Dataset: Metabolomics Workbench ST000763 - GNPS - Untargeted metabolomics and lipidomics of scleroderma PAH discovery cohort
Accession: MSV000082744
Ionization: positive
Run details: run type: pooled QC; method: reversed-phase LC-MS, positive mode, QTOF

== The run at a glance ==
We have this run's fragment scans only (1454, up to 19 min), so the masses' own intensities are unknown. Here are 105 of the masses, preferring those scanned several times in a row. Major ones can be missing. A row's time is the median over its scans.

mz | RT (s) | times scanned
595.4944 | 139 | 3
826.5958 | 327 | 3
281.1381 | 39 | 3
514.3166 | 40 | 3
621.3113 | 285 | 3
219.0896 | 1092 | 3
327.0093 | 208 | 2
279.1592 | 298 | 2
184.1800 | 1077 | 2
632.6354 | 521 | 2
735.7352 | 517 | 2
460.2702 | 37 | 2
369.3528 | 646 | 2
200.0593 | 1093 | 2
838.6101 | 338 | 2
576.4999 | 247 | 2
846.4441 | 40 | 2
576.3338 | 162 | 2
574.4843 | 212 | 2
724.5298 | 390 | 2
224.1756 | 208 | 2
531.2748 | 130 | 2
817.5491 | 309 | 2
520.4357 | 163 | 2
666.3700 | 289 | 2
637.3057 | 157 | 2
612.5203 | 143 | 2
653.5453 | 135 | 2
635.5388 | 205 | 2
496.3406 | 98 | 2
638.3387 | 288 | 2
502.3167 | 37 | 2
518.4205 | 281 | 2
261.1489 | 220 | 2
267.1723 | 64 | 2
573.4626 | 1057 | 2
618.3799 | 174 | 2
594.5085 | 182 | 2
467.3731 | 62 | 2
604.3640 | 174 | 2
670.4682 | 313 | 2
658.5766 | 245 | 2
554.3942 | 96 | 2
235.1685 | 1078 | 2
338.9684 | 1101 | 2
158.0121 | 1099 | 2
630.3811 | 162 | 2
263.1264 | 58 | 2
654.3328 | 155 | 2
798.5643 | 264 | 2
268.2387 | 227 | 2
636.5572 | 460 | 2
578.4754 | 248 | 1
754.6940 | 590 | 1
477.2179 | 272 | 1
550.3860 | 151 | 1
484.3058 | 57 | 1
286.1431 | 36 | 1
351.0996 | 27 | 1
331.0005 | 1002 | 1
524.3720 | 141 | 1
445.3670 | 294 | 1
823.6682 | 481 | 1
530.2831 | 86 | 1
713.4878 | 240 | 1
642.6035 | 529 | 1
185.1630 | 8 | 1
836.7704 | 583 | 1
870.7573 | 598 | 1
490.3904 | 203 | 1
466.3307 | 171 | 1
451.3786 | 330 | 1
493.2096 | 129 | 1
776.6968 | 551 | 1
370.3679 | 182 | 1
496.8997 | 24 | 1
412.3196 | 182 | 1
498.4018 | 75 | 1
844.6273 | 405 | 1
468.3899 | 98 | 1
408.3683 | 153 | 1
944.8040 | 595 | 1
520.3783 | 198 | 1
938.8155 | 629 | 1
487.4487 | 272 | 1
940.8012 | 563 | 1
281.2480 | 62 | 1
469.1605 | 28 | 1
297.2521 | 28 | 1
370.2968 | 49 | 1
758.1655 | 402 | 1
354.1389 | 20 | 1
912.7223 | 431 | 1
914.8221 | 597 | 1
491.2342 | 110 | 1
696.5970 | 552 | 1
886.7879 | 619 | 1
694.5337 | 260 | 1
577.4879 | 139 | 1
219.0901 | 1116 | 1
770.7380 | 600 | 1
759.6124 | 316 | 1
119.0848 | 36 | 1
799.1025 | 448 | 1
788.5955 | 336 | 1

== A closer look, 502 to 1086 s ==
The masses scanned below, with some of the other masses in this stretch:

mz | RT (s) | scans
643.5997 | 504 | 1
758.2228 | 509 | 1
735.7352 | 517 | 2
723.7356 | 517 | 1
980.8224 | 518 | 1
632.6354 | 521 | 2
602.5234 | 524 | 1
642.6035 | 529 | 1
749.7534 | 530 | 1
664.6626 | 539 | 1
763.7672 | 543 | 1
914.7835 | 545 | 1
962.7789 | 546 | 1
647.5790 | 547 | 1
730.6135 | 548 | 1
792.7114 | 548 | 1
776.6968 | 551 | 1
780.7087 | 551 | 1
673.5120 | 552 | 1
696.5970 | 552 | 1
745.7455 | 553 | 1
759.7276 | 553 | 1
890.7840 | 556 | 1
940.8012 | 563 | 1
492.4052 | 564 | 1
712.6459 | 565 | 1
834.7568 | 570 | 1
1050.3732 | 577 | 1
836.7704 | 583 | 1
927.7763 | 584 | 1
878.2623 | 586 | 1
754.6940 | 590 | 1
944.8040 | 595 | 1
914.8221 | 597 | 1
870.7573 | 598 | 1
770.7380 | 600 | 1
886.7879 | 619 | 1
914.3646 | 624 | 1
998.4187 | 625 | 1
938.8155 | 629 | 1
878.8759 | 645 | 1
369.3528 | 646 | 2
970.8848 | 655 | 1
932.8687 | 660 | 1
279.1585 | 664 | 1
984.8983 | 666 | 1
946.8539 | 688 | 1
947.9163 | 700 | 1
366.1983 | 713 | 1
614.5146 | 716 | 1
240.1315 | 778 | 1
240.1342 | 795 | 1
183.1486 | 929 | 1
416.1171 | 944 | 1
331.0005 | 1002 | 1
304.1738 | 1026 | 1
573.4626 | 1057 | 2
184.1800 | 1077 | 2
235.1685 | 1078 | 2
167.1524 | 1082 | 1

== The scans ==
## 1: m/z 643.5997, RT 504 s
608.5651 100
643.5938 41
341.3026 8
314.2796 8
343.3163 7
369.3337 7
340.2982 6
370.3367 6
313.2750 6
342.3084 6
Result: Mass differences fit H2O + NH3 to 608.5651. Ranked ion formulas (unconfirmed): C38H79N2O5+, score 0.43.

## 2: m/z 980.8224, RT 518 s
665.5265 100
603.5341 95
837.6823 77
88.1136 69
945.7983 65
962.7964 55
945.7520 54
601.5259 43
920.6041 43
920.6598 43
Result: No annotation.

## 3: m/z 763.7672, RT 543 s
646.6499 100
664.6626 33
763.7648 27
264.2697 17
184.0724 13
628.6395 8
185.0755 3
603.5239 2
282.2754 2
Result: Peaks explained: 664.6626 C43H86NO3+, 646.6499 C43H84NO2+, 264.2697 C18H34N+. Ion C49H99N2O3+, likely [M+NH4]+ of C49H95NO3; structure open. Estimated probability 0.74.

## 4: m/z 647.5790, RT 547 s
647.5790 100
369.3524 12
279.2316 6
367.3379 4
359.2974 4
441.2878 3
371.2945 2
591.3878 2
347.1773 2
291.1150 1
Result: A weak lead: CE 18:3, C45H74O2, [M+H]+. Estimated probability 0.58.

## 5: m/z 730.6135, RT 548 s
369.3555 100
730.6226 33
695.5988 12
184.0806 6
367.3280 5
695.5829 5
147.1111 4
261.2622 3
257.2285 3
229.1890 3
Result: Ion formula C49H80NO3+; adduct and structure open. This scan alone may not settle the call.

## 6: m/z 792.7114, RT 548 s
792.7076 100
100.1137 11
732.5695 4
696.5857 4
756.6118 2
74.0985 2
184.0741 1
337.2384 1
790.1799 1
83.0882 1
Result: Tentative composition C49H94NO6+. This scan alone may not settle the call.

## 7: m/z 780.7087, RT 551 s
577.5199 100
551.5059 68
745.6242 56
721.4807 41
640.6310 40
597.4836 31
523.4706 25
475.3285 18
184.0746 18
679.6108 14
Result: Tentative composition C48H94NO6+.

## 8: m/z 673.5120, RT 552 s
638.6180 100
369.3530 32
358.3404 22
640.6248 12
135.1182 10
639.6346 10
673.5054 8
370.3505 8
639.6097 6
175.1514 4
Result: Likely inorganic or metal-containing ion. Estimated probability 0.80.

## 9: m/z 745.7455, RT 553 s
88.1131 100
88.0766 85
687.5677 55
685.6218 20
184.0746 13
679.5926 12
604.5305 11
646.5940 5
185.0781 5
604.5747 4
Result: Low-mass fragments fit 88.1131 C5H14N+, 88.0766 C4H10NO+.

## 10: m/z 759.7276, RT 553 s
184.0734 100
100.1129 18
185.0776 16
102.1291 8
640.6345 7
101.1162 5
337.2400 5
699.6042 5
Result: Low-mass fragments fit 102.1291 C6H16N+, 100.1129 C6H14N+.

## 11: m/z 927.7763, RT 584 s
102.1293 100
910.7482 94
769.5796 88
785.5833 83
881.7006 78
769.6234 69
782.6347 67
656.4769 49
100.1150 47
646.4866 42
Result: Mass differences fit NH3 to 910.7482. Tentative composition C57H103N2O7+. This ion alone may not settle the call. Estimated probability 0.61.

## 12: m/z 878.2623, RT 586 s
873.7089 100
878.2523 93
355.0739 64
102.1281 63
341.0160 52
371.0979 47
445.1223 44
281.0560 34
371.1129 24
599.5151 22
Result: Likely siloxane background ion. This scan alone may not settle the call. Estimated probability 0.93.

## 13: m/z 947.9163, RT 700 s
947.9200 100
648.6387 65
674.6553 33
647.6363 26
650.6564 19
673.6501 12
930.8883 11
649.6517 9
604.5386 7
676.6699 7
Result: Mass differences fit NH3 to 930.8883. Tentative composition C61H120NO5+. The selected precursor is its M+1 isotope peak. Estimated probability 0.81.

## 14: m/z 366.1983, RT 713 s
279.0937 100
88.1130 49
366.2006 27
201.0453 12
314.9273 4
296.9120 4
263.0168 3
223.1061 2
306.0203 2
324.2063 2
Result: Low-mass fragments fit 88.1130 C5H14N+. Ranked ion formulas (unconfirmed): C25H24N3+, score 0.42.

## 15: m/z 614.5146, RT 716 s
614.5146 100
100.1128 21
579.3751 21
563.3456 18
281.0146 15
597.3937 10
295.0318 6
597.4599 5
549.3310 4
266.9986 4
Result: Low-mass fragments fit 100.1128 C6H14N+.

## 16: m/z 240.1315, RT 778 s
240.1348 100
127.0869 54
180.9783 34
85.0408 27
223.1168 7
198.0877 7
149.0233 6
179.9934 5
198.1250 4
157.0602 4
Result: Low-mass fragments fit 85.0408 C3H5N2O+.

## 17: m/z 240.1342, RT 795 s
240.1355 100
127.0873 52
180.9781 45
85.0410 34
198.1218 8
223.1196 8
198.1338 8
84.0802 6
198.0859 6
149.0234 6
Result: Mass differences fit C3H6 to 198.0859. Low-mass fragments fit 127.0873 C6H11N2O+, 85.0410 C3H5N2O+, 84.0802 C5H10N+.

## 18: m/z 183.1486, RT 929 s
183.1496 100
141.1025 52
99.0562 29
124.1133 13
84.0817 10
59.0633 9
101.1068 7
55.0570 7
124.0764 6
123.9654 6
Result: Mass differences fit C3H6 to 141.1025. Ion C10H19N2O+, likely [M+H]+ of C10H18N2O; structure open. Estimated probability 0.84.

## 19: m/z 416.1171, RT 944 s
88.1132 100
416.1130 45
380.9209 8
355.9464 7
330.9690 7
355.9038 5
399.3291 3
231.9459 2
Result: Low-mass fragments fit 88.1132 C5H14N+.

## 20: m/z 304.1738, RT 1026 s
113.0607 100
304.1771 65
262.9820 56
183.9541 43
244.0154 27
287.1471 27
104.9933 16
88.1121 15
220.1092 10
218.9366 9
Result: Mass differences fit NH3 to 287.1471. [M+NH4]+ of C14H22O6; a weak lead is C=C(C)C(=O)OCCOCCOCCOC(=O)C(=C)C or something close to it.

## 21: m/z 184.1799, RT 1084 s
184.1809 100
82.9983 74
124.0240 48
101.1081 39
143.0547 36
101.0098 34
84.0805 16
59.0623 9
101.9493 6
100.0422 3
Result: Low-mass fragments fit 101.1081 C5H13N2+, 84.0805 C5H10N+.

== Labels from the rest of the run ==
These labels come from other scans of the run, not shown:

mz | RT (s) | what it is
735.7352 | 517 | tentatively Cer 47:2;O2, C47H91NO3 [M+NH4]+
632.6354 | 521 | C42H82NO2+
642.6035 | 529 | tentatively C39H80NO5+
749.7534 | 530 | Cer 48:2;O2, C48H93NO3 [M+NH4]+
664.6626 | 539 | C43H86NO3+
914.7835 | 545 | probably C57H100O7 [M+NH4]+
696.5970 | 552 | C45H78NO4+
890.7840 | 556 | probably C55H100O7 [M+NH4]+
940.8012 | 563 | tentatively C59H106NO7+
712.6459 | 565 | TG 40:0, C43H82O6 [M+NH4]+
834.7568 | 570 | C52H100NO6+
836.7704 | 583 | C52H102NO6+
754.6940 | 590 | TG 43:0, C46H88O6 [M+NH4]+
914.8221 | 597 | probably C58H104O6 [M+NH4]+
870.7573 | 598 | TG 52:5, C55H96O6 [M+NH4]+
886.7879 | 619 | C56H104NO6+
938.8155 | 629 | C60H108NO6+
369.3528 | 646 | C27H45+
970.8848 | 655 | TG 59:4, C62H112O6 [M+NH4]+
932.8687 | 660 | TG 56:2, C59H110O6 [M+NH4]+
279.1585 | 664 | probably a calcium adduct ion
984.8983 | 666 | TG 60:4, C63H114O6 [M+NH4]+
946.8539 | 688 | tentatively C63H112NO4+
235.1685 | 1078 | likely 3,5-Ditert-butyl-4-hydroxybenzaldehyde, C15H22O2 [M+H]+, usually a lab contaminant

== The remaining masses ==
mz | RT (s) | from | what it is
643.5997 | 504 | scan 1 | no label
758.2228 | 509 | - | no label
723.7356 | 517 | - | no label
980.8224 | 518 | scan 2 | no label
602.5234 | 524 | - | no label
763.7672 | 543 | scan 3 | probably C49H95NO3 [M+NH4]+
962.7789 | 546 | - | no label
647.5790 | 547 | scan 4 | tentatively CE 18:3, C45H74O2 [M+H]+
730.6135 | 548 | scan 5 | probably C49H80NO3+
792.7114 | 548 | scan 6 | tentatively C49H94NO6+
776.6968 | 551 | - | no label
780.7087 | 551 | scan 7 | tentatively C48H94NO6+
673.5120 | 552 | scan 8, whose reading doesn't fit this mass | no label
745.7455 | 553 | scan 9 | no label
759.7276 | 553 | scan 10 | no label
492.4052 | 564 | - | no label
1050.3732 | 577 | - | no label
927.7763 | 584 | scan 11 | tentatively C57H103N2O7+
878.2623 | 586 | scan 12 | probably a siloxane background ion
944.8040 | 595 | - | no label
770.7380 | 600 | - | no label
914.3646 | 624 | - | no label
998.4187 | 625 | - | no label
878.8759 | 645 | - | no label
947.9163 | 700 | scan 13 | perhaps an isotope peak of C61H120NO5+
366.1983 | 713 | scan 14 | no label
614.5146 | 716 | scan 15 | no label
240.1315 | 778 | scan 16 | no label
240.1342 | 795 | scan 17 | no label
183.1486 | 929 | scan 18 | probably C10H18N2O [M+H]+
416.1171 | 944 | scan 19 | no label
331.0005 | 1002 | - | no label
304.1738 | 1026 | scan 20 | tentatively C=C(C)C(=O)OCCOCCOCCOC(=O)C(=C)C or an isomer, C14H22O6 [M+NH4]+, usually a lab contaminant
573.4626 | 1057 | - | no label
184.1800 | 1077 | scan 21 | no label
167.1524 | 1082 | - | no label